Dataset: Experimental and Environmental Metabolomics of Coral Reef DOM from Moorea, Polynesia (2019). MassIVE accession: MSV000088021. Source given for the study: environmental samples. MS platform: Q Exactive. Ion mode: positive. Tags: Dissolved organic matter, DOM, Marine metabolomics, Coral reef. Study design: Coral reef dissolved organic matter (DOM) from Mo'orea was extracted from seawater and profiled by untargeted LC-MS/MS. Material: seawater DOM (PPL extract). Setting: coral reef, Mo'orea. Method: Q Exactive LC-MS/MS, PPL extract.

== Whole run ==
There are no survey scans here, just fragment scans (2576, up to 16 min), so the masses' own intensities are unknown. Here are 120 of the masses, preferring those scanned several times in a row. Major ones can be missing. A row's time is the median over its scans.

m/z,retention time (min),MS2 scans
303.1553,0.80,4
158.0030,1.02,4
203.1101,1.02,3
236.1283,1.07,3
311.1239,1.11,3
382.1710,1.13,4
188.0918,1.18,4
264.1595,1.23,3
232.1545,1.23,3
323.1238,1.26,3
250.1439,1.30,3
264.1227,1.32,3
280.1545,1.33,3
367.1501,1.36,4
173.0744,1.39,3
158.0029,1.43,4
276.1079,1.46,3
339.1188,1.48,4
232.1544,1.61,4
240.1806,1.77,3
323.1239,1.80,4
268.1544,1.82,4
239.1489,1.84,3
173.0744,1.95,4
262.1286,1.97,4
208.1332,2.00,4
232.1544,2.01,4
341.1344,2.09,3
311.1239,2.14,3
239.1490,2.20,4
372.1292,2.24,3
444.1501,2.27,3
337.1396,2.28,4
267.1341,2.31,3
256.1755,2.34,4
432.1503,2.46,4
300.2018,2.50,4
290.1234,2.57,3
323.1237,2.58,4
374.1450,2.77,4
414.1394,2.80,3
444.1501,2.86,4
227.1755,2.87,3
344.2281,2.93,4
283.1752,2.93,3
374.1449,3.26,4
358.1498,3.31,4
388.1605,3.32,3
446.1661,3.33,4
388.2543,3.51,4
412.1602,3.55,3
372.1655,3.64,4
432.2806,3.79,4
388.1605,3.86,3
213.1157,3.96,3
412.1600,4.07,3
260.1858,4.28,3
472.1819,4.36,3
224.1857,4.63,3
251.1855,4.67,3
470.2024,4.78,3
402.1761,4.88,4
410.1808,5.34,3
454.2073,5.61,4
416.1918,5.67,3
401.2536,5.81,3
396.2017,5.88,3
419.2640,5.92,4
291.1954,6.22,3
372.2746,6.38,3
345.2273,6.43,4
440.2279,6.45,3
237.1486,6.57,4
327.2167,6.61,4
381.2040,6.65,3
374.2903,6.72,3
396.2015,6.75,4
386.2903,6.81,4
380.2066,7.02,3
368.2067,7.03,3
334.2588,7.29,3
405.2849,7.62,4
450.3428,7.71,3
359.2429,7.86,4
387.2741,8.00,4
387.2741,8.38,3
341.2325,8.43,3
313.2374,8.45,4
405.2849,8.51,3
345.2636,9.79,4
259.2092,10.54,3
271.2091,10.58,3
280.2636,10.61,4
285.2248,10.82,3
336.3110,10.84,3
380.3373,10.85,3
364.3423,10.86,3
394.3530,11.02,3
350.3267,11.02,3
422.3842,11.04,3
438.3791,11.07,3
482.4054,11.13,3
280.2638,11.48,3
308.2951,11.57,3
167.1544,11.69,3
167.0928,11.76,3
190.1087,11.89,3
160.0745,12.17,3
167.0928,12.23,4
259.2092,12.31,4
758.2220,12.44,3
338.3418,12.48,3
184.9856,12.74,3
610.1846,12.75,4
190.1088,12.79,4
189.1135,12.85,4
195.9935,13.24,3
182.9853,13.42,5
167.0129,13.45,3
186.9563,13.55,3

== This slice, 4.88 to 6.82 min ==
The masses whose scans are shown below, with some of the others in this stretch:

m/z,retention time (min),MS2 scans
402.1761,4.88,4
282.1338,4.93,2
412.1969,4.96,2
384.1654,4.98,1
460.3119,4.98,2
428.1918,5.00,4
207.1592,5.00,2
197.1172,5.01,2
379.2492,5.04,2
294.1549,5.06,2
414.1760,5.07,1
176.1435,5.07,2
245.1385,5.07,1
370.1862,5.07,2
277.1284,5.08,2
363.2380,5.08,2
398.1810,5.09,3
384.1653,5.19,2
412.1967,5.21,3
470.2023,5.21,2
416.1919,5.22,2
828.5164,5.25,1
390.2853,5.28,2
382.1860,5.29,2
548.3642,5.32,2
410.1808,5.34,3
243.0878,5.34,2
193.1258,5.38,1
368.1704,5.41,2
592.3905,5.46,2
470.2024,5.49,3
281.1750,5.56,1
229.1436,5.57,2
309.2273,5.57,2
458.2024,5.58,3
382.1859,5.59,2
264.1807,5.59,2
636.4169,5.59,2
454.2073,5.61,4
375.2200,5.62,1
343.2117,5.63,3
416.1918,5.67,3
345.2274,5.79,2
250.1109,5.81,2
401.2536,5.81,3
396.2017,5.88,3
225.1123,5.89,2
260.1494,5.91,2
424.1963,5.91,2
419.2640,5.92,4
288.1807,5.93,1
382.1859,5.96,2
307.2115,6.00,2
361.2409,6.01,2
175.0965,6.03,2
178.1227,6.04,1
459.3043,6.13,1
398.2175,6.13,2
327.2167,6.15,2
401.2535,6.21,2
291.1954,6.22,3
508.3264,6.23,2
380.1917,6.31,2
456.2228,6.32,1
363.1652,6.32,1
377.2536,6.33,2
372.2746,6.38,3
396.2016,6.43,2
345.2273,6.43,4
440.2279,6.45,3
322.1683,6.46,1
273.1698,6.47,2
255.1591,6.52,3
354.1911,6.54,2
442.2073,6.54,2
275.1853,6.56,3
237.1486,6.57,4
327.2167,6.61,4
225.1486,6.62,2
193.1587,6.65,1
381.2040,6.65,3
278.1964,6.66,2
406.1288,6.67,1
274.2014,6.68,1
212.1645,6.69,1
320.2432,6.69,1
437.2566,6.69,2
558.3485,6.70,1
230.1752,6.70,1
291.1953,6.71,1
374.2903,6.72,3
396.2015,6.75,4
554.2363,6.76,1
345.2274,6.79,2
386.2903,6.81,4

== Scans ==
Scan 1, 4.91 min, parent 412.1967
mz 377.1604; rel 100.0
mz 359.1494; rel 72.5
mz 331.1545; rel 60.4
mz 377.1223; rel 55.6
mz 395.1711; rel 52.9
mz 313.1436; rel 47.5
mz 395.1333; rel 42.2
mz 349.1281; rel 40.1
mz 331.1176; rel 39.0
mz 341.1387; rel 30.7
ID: C20H30NO8+; most likely C20H26O8 as [M+NH4]+. No structure assigned.
Assigned peaks: 313.1436 = C19H21O4+; 331.1176 = C18H19O6+; 331.1545 = C19H23O5+; 341.1387 = C20H21O5+; 349.1281 = C18H21O7+; 359.1494 = C20H23O6+; 377.1604 = C20H25O7+; 395.1711 = C20H27O8+

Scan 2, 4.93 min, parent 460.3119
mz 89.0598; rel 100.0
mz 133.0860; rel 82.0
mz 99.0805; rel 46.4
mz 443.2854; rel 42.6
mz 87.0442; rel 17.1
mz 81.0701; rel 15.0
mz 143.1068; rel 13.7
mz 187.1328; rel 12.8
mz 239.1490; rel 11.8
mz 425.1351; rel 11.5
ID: C20H46NO10+; most likely C20H42O10 as [M+NH4]+. No structure assigned.
Assigned peaks: 81.0701 = C6H9+; 87.0442 = C4H7O2+; 89.0598 = C4H9O2+; 99.0805 = C6H11O+; 133.0860 = C6H13O3+; 143.1068 = C8H15O2+; 187.1328 = C10H19O3+; 239.1490 = C10H23O6+; 443.2854 = C20H43O10+

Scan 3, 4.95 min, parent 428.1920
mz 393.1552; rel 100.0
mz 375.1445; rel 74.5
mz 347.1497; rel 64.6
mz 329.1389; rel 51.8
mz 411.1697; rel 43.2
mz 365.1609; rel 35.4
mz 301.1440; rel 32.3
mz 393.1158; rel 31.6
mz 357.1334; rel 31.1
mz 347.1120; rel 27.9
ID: C20H30NO9+; most likely C20H26O9 as [M+NH4]+. No structure assigned.
Assigned peaks: 301.1440 = C18H21O4+; 329.1389 = C19H21O5+; 347.1120 = C18H19O7+; 347.1497 = C19H23O6+; 357.1334 = C20H21O6+; 365.1609 = C19H25O7+; 375.1445 = C20H23O7+; 393.1552 = C20H25O8+

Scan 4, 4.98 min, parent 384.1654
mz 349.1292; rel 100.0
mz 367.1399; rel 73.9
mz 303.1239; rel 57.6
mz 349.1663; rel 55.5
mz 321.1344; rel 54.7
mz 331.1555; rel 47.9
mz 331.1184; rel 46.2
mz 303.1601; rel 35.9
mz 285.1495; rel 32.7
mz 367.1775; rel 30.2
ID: C18H26NO8+; most likely C18H22O8 as [M+NH4]+. No structure assigned.
Assigned peaks: 303.1239 = C17H19O5+; 321.1344 = C17H21O6+; 331.1184 = C18H19O6+; 349.1292 = C18H21O7+; 367.1399 = C18H23O8+

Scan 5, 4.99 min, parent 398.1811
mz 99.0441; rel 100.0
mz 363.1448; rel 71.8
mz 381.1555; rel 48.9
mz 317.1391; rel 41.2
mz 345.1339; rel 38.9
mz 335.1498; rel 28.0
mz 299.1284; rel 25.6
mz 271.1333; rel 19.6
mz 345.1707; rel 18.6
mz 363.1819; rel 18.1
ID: C19H28NO8+; most likely C19H24O8 as [M+NH4]+. No structure assigned.
Assigned peaks: 99.0441 = C5H7O2+; 271.1333 = C17H19O3+; 299.1284 = C18H19O4+; 317.1391 = C18H21O5+; 335.1498 = C18H23O6+; 345.1339 = C19H21O6+; 363.1448 = C19H23O7+; 381.1555 = C19H25O8+

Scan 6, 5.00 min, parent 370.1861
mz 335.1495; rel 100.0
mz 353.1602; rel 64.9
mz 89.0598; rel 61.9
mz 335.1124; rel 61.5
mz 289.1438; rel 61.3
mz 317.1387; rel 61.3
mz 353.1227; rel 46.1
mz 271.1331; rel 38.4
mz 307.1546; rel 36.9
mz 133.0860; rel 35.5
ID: C18H28NO7+; most likely C18H24O7 as [M+NH4]+. No structure assigned.
Assigned peaks: 89.0598 = C4H9O2+; 133.0860 = C6H13O3+; 271.1331 = C17H19O3+; 289.1438 = C17H21O4+; 307.1546 = C17H23O5+; 317.1387 = C18H21O5+; 335.1495 = C18H23O6+; 353.1602 = C18H25O7+

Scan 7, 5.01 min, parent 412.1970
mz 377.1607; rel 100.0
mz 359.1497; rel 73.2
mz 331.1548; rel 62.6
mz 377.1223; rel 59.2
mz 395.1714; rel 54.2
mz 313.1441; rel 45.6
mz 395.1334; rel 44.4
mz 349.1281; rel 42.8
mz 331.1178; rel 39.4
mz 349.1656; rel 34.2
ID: C20H30NO8+; most likely C20H26O8 as [M+NH4]+. No structure assigned.
Assigned peaks: 313.1441 = C19H21O4+; 331.1178 = C18H19O6+; 331.1548 = C19H23O5+; 349.1281 = C18H21O7+; 349.1656 = C19H25O6+; 359.1497 = C20H23O6+; 377.1607 = C20H25O7+; 395.1714 = C20H27O8+

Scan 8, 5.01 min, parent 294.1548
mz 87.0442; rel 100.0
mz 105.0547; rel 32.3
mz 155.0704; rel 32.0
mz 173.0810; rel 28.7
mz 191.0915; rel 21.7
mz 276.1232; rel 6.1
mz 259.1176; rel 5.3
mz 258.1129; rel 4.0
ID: Tentatively 3R-[3R-(3R-Hydroxybutyryloxy)-butyryloxy)buteric acid, CC(O)CC(=O)OC(C)CC(=O)OC(C)CC(=O)O (C12H20O7, [M+NH4]+). Class: Carboxylic acids and derivatives.
Chance of each structure for C12H20O7 [M+NH4]+: 3R-[3R-(3R-Hydroxybutyryloxy)-butyryloxy)buteric acid, CC(O)CC(=O)OC(C)CC(=O)OC(C)CC(=O)O (0.70); something else (0.30)
Assigned peaks: 87.0442 = C4H7O2+; 105.0547 = C4H9O3+; 155.0704 = C8H11O3+; 173.0810 = C8H13O4+; 191.0915 = C8H15O5+; 259.1176 = C12H19O6+

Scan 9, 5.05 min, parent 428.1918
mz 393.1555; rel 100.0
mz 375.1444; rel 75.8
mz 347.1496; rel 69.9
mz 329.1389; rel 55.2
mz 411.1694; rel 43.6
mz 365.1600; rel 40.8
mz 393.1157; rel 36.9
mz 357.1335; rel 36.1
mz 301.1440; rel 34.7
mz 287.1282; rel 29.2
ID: C20H30NO9+; most likely C20H26O9 as [M+NH4]+. No structure assigned.
Assigned peaks: 287.1282 = C17H19O4+; 301.1440 = C18H21O4+; 329.1389 = C19H21O5+; 347.1496 = C19H23O6+; 357.1335 = C20H21O6+; 365.1600 = C19H25O7+; 375.1444 = C20H23O7+; 393.1555 = C20H25O8+

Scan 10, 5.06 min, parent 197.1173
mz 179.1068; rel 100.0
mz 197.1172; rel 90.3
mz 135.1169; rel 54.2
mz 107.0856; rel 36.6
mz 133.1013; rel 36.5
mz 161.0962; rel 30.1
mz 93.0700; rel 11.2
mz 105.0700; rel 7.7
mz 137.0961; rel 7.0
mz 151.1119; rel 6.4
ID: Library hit: Loliolide; C11H16O3; [M+H]+; CC1(C)CC(O)CC2(C)OC(=O)C=C12. Belongs to Organoheterocyclic compounds > Benzofurans.
Assigned peaks: 93.0700 = C7H9+; 105.0700 = C8H9+; 107.0856 = C8H11+; 133.1013 = C10H13+; 135.1169 = C10H15+; 137.0961 = C9H13O+; 151.1119 = C10H15O+; 161.0962 = C11H13O+; 179.1068 = C11H15O2+; 197.1172 = C11H17O3+ precursor

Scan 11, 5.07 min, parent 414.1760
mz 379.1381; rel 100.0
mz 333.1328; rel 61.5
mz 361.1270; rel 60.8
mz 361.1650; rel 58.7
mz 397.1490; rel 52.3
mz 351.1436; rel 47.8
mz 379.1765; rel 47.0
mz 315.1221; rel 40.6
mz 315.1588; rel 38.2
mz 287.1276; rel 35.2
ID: C19H28NO9+; most likely C19H24O9 as [M+NH4]+. No structure assigned.
Assigned peaks: 287.1276 = C17H19O4+; 315.1221 = C18H19O5+; 333.1328 = C18H21O6+; 351.1436 = C18H23O7+; 379.1381 = C19H23O8+; 397.1490 = C19H25O9+

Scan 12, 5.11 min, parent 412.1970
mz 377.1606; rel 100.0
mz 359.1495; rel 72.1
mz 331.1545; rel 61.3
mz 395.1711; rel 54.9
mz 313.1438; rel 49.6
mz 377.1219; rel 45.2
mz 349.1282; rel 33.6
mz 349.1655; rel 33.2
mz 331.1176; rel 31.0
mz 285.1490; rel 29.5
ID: C20H30NO8+; most likely C20H26O8 as [M+NH4]+. No structure assigned.
Assigned peaks: 285.1490 = C18H21O3+; 313.1438 = C19H21O4+; 331.1176 = C18H19O6+; 331.1545 = C19H23O5+; 349.1282 = C18H21O7+; 349.1655 = C19H25O6+; 359.1495 = C20H23O6+; 377.1606 = C20H25O7+; 395.1711 = C20H27O8+

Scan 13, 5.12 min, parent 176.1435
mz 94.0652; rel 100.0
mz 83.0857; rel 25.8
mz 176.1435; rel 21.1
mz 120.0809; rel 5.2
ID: Composition C12H18N+; not identified further.
Assigned peaks: 83.0857 = C6H11+; 94.0652 = C6H8N+; 120.0809 = C8H10N+; 176.1435 = C12H18N+ precursor

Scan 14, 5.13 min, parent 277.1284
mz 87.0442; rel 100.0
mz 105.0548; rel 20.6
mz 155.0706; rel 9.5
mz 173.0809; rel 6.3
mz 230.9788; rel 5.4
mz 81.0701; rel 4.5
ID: Comes out with scan 8, and together they fit one molecule, C12H20O7, as [M+NH4]+ there and [M+H]+ here. So this ion is probably C12H21O7+.
Chance of each structure: 3R-[3R-(3R-Hydroxybutyryloxy)-butyryloxy)buteric acid, CC(O)CC(=O)OC(C)CC(=O)OC(C)CC(=O)O as [M+H]+ (0.43); CC(O)CC(=O)OCC(O)C(O)COC(=O)CC(C)O as [M+H-H2O]+ (0.04); something else (0.53)
Assigned peaks: 81.0701 = C6H9+; 87.0442 = C4H7O2+; 105.0548 = C4H9O3+; 155.0706 = C8H11O3+; 173.0809 = C8H13O4+

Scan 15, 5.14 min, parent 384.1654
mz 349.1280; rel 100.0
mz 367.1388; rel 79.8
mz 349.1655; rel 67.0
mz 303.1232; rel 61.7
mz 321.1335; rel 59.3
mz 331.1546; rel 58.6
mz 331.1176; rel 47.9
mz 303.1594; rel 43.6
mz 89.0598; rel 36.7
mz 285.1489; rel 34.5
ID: C18H26NO8+; most likely C18H22O8 as [M+NH4]+. No structure assigned.
Assigned peaks: 89.0598 = C4H9O2+; 303.1232 = C17H19O5+; 321.1335 = C17H21O6+; 331.1176 = C18H19O6+; 349.1280 = C18H21O7+; 367.1388 = C18H23O8+

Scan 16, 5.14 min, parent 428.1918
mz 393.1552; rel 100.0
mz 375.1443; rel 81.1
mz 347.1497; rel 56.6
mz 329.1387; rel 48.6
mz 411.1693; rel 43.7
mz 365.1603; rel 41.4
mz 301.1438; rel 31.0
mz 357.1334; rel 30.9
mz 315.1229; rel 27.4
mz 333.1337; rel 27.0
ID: C20H30NO9+; most likely C20H26O9 as [M+NH4]+. No structure assigned.
Assigned peaks: 301.1438 = C18H21O4+; 315.1229 = C18H19O5+; 329.1387 = C19H21O5+; 333.1337 = C18H21O6+; 347.1497 = C19H23O6+; 357.1334 = C20H21O6+; 365.1603 = C19H25O7+; 375.1443 = C20H23O7+; 393.1552 = C20H25O8+

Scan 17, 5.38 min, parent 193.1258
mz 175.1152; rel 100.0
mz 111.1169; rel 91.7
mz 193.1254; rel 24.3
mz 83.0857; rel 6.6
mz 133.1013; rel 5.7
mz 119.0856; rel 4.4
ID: C9H21O2S+; most likely C9H20O2S as [M+H]+. No structure assigned.
Chance of each structure for C9H20O2S [M+H]+: CCCCCC(O)CC[S+](C)[O-] (in silico) (0.12); something else (0.88)
Assigned peaks: 83.0857 = C6H11+; 111.1169 = C8H15+; 175.1152 = C9H19OS+; 193.1254 = C9H21O2S+ precursor

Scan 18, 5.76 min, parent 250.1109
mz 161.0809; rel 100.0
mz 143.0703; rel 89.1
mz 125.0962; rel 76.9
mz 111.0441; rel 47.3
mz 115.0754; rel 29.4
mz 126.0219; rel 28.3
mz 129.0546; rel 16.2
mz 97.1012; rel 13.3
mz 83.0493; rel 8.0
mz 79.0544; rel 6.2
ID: C10H20NO4S+; most likely C10H19NO4S as [M+H]+. No structure assigned.
Assigned peaks: 79.0544 = C6H7+; 83.0493 = C5H7O+; 97.1012 = C7H13+; 111.0441 = C6H7O2+; 115.0754 = C6H11O2+; 125.0962 = C8H13O+; 126.0219 = C2H8NO3S+; 129.0546 = C6H9O3+; 143.0703 = C7H11O3+; 161.0809 = C7H13O4+

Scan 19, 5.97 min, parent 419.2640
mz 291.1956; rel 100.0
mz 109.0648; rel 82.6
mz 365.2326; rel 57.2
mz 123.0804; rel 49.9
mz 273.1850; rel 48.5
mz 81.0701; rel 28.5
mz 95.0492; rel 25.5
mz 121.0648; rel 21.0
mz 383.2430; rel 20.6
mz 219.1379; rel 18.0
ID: C21H39O8+; most likely C21H38O8 as [M+H]+. No structure assigned.
Assigned peaks: 81.0701 = C6H9+; 95.0492 = C6H7O+; 109.0648 = C7H9O+; 121.0648 = C8H9O+; 123.0804 = C8H11O+; 219.1379 = C14H19O2+; 273.1850 = C18H25O2+; 291.1956 = C18H27O3+; 365.2326 = C21H33O5+; 383.2430 = C21H35O6+

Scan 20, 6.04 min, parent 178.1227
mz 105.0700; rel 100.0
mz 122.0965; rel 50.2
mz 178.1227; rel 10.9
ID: C11H16NO+; most likely C11H15NO as [M+H]+. No structure assigned.
Chance of each structure for C11H15NO [M+H]+: N-Phenethylpropionamide, CCC(=O)NCCc1ccccc1 (0.31); something else (0.69)
Assigned peaks: 105.0700 = C8H9+; 122.0965 = C8H12N+; 178.1227 = C11H16NO+ precursor

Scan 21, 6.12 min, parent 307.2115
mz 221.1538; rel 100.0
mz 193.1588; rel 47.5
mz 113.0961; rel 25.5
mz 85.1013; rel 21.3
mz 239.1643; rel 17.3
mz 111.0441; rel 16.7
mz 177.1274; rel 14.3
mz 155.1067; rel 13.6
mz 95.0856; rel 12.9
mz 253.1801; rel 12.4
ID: Composition C15H31O6+; not identified further. This ion alone may not settle the call.
Assigned peaks: 85.1013 = C6H13+; 95.0856 = C7H11+; 111.0441 = C6H7O2+; 113.0961 = C7H13O+; 155.1067 = C9H15O2+; 177.1274 = C12H17O+; 193.1588 = C13H21O+; 221.1538 = C14H21O2+; 239.1643 = C14H23O3+; 253.1801 = C15H25O3+

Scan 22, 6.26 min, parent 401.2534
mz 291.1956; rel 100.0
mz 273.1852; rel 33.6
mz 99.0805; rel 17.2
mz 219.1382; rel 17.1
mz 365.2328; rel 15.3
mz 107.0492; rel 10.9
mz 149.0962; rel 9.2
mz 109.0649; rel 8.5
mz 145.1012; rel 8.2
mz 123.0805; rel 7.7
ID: C21H37O7+; most likely C21H36O7 as [M+H]+. No structure assigned.
Assigned peaks: 99.0805 = C6H11O+; 107.0492 = C7H7O+; 109.0649 = C7H9O+; 123.0805 = C8H11O+; 145.1012 = C11H13+; 149.0962 = C10H13O+; 219.1382 = C14H19O2+; 273.1852 = C18H25O2+; 291.1956 = C18H27O3+; 365.2328 = C21H33O5+

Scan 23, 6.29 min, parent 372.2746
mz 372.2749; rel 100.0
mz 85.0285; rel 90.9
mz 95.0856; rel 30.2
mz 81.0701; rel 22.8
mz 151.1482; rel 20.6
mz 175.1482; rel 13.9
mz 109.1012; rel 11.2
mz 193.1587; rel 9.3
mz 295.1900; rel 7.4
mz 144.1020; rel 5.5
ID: Fragments are those of a acylcarnitine. Mass fits CAR 13:1;O, C20H37NO5, as [M+H]+.
Assigned peaks: 81.0701 = C6H9+; 85.0285 = C4H5O2+; 95.0856 = C7H11+; 109.1012 = C8H13+; 144.1020 = C7H14NO2+; 151.1482 = C11H19+; 175.1482 = C13H19+; 193.1587 = C13H21O+; 295.1900 = C17H27O4+; 372.2749 = C20H38NO5+ precursor

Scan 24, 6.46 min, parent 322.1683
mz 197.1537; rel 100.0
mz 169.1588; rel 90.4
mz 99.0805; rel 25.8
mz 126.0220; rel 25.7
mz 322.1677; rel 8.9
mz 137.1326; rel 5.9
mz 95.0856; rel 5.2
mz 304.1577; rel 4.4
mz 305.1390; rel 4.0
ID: C14H28NO5S+; most likely C14H27NO5S as [M+H]+. No structure assigned. Class: Fatty Acyls.
Chance of each structure for C14H27NO5S [M+H]+: CCCCCC(=O)CCCCCC(=O)NCCS(=O)(=O)O (in silico) (0.06); CCCCCCCC(=O)CCCC(=O)NCCS(=O)(=O)O (in silico) (0.06); CCCCCCCCC(=O)CCC(=O)NCCS(=O)(=O)O (in silico) (0.04); something else (0.84)
Assigned peaks: 95.0856 = C7H11+; 99.0805 = C6H11O+; 126.0220 = C2H8NO3S+; 137.1326 = C10H17+; 169.1588 = C11H21O+; 197.1537 = C12H21O2+; 304.1577 = C14H26NO4S+; 322.1677 = C14H28NO5S+ precursor

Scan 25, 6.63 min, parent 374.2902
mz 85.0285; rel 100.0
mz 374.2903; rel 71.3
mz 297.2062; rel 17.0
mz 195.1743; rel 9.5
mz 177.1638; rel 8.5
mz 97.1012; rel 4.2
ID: Lipid: CAR 13:0;O (C20H39NO5, [M+H]+).
Assigned peaks: 85.0285 = C4H5O2+; 97.1012 = C7H13+; 177.1638 = C13H21+; 195.1743 = C13H23O+; 297.2062 = C17H29O4+; 374.2903 = C20H40NO5+ precursor

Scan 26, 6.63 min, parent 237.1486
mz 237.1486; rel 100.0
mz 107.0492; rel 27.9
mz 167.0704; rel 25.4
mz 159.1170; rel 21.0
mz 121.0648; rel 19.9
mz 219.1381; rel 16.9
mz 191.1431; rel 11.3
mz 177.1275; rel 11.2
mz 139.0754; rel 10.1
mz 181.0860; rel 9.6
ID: Composition C14H21O3+; not identified further.
Assigned peaks: 107.0492 = C7H7O+; 121.0648 = C8H9O+; 139.0754 = C8H11O2+; 159.1170 = C12H15+; 167.0704 = C9H11O3+; 177.1275 = C12H17O+; 181.0860 = C10H13O3+; 191.1431 = C13H19O+; 219.1381 = C14H19O2+; 237.1486 = C14H21O3+ precursor

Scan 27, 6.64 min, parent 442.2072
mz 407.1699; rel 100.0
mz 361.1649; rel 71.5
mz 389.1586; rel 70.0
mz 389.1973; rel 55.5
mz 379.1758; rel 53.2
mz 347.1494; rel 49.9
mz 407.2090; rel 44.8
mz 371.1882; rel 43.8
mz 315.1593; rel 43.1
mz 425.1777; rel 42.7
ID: C21H32NO9+; most likely C21H28O9 as [M+NH4]+. No structure assigned.
Assigned peaks: 315.1593 = C19H23O4+; 347.1494 = C19H23O6+; 361.1649 = C20H25O6+; 379.1758 = C20H27O7+; 389.1586 = C21H25O7+; 407.1699 = C21H27O8+

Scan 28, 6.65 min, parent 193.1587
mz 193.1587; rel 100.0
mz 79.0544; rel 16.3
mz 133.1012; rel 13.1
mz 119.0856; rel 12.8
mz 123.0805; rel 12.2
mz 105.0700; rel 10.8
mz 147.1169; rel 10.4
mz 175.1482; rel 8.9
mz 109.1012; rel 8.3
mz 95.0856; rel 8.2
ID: Composition C13H21O+; not identified further.
Assigned peaks: 79.0544 = C6H7+; 95.0856 = C7H11+; 105.0700 = C8H9+; 109.1012 = C8H13+; 119.0856 = C9H11+; 123.0805 = C8H11O+; 133.1012 = C10H13+; 147.1169 = C11H15+; 175.1482 = C13H19+; 193.1587 = C13H21O+ precursor

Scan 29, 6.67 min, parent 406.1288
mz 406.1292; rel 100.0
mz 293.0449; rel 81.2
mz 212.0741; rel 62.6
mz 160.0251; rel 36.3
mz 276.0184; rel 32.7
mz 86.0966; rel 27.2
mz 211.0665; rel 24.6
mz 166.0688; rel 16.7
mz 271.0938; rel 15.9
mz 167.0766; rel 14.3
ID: Fragments with one fitting formula: 86.0966 C5H12N+. Possible markers: 86.0966 (leucine or isoleucine immonium).

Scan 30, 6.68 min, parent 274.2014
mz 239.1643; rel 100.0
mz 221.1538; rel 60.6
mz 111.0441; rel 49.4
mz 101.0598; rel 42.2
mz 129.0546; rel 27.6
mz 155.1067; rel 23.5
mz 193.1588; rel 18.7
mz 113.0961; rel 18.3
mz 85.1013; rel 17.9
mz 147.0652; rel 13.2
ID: Composition C14H28NO4+; not identified further. Class: Fatty Acyls.
Assigned peaks: 85.1013 = C6H13+; 101.0598 = C5H9O2+; 111.0441 = C6H7O2+; 113.0961 = C7H13O+; 129.0546 = C6H9O3+; 147.0652 = C6H11O4+; 155.1067 = C9H15O2+; 193.1588 = C13H21O+; 221.1538 = C14H21O2+; 239.1643 = C14H23O3+

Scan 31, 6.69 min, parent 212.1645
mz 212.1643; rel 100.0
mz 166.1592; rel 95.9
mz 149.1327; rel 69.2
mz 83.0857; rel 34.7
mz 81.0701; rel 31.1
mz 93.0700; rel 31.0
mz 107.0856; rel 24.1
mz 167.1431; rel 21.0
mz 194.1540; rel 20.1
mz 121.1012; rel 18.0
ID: Composition C12H22NO2+; not identified further.
Assigned peaks: 81.0701 = C6H9+; 83.0857 = C6H11+; 93.0700 = C7H9+; 107.0856 = C8H11+; 121.1012 = C9H13+; 149.1327 = C11H17+; 166.1592 = C11H20N+; 167.1431 = C11H19O+; 194.1540 = C12H20NO+; 212.1643 = C12H22NO2+ precursor

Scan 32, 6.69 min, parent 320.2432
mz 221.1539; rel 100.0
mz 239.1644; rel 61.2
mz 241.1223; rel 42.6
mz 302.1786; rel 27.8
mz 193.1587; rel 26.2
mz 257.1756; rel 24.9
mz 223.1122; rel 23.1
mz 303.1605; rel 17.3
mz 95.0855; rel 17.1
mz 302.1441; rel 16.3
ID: C16H34NO5+; most likely C16H30O5 as [M+NH4]+. No structure assigned.
Assigned peaks: 95.0855 = C7H11+; 193.1587 = C13H21O+; 221.1539 = C14H21O2+; 239.1644 = C14H23O3+; 257.1756 = C14H25O4+

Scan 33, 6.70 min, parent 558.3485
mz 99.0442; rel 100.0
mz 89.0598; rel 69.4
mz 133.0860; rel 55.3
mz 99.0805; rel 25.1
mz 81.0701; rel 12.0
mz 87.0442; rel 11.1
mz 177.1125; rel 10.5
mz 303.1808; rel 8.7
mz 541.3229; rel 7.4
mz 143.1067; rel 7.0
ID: C25H52NO12+; most likely C25H48O12 as [M+NH4]+. No structure assigned.
Assigned peaks: 81.0701 = C6H9+; 87.0442 = C4H7O2+; 89.0598 = C4H9O2+; 99.0442 = C5H7O2+; 99.0805 = C6H11O+; 133.0860 = C6H13O3+; 143.1067 = C8H15O2+; 177.1125 = C8H17O4+; 303.1808 = C15H27O6+; 541.3229 = C25H49O12+

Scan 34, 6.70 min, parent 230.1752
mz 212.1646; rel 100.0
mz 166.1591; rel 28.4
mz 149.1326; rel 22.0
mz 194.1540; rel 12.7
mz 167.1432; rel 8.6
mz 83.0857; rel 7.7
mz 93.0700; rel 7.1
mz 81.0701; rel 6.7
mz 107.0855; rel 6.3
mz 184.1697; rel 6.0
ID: C12H24NO3+; most likely C12H23NO3 as [M+H]+. No structure assigned. Class: Fatty Acyls.
Chance of each structure for C12H23NO3 [M+H]+: 12-amino-12-oxododecanoic acid, NC(=O)CCCCCCCCCCC(=O)O (in silico) (0.21); something else (0.79)
Assigned peaks: 81.0701 = C6H9+; 83.0857 = C6H11+; 93.0700 = C7H9+; 107.0855 = C8H11+; 149.1326 = C11H17+; 166.1591 = C11H20N+; 167.1432 = C11H19O+; 184.1697 = C11H22NO+; 194.1540 = C12H20NO+; 212.1646 = C12H22NO2+

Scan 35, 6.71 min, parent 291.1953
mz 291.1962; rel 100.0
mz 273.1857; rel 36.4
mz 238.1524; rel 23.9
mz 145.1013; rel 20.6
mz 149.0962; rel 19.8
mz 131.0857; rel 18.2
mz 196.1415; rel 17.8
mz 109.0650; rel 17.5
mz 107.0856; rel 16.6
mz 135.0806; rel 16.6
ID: Composition C18H27O3+; not identified further.
Assigned peaks: 107.0856 = C8H11+; 109.0650 = C7H9O+; 131.0857 = C10H11+; 135.0806 = C9H11O+; 145.1013 = C11H13+; 149.0962 = C10H13O+; 273.1857 = C18H25O2+; 291.1962 = C18H27O3+ precursor

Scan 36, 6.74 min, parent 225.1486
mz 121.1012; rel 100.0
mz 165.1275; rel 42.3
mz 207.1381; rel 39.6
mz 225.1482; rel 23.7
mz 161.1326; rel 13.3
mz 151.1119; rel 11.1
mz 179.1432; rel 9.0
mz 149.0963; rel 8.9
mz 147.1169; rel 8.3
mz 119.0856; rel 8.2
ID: Composition C13H21O3+; not identified further.
Assigned peaks: 119.0856 = C9H11+; 121.1012 = C9H13+; 147.1169 = C11H15+; 149.0963 = C10H13O+; 151.1119 = C10H15O+; 161.1326 = C12H17+; 165.1275 = C11H17O+; 179.1432 = C12H19O+; 207.1381 = C13H19O2+; 225.1482 = C13H21O3+ precursor

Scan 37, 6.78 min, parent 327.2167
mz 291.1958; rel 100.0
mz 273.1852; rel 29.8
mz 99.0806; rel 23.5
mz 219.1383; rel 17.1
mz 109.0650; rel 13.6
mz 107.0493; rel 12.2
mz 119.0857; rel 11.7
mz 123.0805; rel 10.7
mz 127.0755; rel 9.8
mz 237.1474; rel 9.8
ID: C18H31O5+; most likely C18H30O5 as [M+H]+. No structure assigned.
Assigned peaks: 99.0806 = C6H11O+; 107.0493 = C7H7O+; 109.0650 = C7H9O+; 119.0857 = C9H11+; 123.0805 = C8H11O+; 127.0755 = C7H11O2+; 273.1852 = C18H25O2+; 291.1958 = C18H27O3+

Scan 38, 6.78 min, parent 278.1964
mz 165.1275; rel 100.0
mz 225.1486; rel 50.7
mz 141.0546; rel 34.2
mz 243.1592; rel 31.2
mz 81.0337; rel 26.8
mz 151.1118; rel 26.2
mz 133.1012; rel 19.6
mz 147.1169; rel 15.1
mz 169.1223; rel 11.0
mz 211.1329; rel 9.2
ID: C13H28NO5+; most likely C13H24O5 as [M+NH4]+. No structure assigned.
Assigned peaks: 81.0337 = C5H5O+; 133.1012 = C10H13+; 141.0546 = C7H9O3+; 147.1169 = C11H15+; 151.1118 = C10H15O+; 165.1275 = C11H17O+; 169.1223 = C10H17O2+; 211.1329 = C12H19O3+; 225.1486 = C13H21O3+; 243.1592 = C13H23O4+

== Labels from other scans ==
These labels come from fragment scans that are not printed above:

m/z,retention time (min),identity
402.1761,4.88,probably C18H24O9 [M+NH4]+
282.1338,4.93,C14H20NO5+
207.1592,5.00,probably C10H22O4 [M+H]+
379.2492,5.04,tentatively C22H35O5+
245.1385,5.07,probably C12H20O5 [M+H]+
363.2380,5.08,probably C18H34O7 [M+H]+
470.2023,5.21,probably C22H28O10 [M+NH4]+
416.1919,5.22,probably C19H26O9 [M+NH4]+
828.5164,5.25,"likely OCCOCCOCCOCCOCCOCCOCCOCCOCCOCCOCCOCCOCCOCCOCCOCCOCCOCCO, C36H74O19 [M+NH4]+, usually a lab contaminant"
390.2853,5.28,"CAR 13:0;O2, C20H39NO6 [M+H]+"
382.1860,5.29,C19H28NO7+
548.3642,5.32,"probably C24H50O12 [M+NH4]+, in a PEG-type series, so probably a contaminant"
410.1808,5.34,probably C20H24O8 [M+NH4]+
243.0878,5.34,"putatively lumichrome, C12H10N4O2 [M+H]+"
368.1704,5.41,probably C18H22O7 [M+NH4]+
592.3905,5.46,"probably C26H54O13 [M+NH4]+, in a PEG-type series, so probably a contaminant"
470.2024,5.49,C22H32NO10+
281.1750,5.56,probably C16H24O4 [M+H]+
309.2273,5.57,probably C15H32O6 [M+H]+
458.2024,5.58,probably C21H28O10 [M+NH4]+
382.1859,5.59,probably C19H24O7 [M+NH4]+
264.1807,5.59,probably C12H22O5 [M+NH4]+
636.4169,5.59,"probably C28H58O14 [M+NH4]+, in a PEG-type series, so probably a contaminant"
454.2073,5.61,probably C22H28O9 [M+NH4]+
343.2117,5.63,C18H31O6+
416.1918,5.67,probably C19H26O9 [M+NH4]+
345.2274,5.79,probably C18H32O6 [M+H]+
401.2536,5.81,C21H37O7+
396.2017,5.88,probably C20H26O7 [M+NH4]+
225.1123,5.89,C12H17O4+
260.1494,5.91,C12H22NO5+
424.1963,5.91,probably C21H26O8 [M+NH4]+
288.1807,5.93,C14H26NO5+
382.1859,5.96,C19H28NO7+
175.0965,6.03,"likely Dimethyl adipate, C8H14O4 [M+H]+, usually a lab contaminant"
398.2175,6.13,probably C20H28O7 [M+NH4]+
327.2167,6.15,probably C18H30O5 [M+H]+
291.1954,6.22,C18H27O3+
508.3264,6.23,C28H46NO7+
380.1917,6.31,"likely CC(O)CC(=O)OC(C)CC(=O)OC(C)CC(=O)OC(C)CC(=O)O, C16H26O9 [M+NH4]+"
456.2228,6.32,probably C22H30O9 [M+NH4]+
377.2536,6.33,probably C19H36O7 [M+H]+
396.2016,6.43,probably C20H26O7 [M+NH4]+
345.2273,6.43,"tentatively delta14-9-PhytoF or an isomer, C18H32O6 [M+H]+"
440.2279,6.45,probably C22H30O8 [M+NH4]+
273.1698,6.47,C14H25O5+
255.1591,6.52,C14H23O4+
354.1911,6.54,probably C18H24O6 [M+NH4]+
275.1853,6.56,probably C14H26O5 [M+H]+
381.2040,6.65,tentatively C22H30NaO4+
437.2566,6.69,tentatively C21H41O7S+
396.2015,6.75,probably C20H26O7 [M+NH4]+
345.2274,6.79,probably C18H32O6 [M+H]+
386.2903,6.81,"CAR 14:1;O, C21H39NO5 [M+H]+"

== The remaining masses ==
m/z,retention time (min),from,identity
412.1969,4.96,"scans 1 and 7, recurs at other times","probably C20H26O8 [M+NH4]+ (perhaps background, or a peak's tail)"
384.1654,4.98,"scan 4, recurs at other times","probably C18H22O8 [M+NH4]+ (perhaps background, or a peak's tail)"
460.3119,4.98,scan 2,"probably C20H42O10 [M+NH4]+, in a PEG-type series, so probably a contaminant"
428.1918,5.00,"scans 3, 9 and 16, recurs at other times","probably C20H26O9 [M+NH4]+ (perhaps background, or a peak's tail)"
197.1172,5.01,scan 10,"putatively Loliolide, C11H16O3 [M+H]+"
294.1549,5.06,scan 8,"tentatively 3R-[3R-(3R-Hydroxybutyryloxy)-butyryloxy)buteric acid, C12H20O7 [M+NH4]+"
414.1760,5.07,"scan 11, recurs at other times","probably C19H24O9 [M+NH4]+ (perhaps background, or a peak's tail)"
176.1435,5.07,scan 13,C12H18N+
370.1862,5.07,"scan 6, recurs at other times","probably C18H24O7 [M+NH4]+ (perhaps background, or a peak's tail)"
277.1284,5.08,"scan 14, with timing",probably [M+H]+ of the molecule that gives 294.1549 (C12H20O7)
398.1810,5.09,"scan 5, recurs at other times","probably C19H24O8 [M+NH4]+ (perhaps background, or a peak's tail)"
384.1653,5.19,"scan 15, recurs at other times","probably C18H22O8 [M+NH4]+ (perhaps background, or a peak's tail)"
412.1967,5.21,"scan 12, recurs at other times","probably C20H26O8 [M+NH4]+ (perhaps background, or a peak's tail)"
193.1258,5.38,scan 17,probably C9H20O2S [M+H]+
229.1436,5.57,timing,probably [M+H-H2O]+ of the molecule that gives 264.1807 (C12H22O5)
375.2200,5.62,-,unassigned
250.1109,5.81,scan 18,probably C10H19NO4S [M+H]+
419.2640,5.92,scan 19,probably C21H38O8 [M+H]+
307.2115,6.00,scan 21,probably C15H31O6+
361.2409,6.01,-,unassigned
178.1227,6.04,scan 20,probably C11H15NO [M+H]+
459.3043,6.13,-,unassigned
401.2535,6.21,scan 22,probably C21H36O7 [M+H]+
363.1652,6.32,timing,probably [M+H]+ of the molecule that gives 380.1917 (C16H26O9)
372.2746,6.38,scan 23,"CAR 13:1;O, C20H37NO5 [M+H]+"
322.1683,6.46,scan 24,probably C14H27NO5S [M+H]+
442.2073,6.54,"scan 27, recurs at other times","probably C21H28O9 [M+NH4]+ (perhaps background, or a peak's tail)"
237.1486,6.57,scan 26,C14H21O3+
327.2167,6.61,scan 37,probably C18H30O5 [M+H]+
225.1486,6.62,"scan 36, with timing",probably [M+H-2H2O]+ of the molecule that gives 278.1964 (C13H24O5)
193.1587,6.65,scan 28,C13H21O+
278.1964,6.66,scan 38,probably C13H24O5 [M+NH4]+
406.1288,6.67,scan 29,unassigned
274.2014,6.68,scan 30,C14H28NO4+
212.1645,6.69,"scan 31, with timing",probably [M+H-H2O]+ of the molecule that gives 230.1752 (C12H23NO3)
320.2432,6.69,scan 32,probably C16H30O5 [M+NH4]+
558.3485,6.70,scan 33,probably C25H48O12 [M+NH4]+
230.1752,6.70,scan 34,probably C12H23NO3 [M+H]+
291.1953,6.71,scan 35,C18H27O3+
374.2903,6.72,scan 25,"CAR 13:0;O, C20H39NO5 [M+H]+"
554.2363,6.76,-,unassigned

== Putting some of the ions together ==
- At 5.06 min, 2 masses probably come from one molecule, tentatively 3R-[3R-(3R-Hydroxybutyryloxy)-butyryloxy)buteric acid (C12H20O7): 294.1549 [M+NH4]+ and 277.1284 [M+H]+.
- At 5.59 min, 2 masses probably come from one molecule, C12H22O5: 264.1807 [M+NH4]+ and 229.1436 [M+H-H2O]+.
- At 6.31 min, 2 masses probably come from one molecule, likely CC(O)CC(=O)OC(C)CC(=O)OC(C)CC(=O)OC(C)CC(=O)O (C16H26O9): 380.1917 [M+NH4]+ and 363.1652 [M+H]+.
- At 6.66 min, 2 masses probably come from one molecule, C13H24O5: 278.1964 [M+NH4]+ and 225.1486 [M+H-2H2O]+.
- At 6.70 min, 2 masses probably come from one molecule, C12H23NO3: 230.1752 [M+H]+ and 212.1645 [M+H-H2O]+.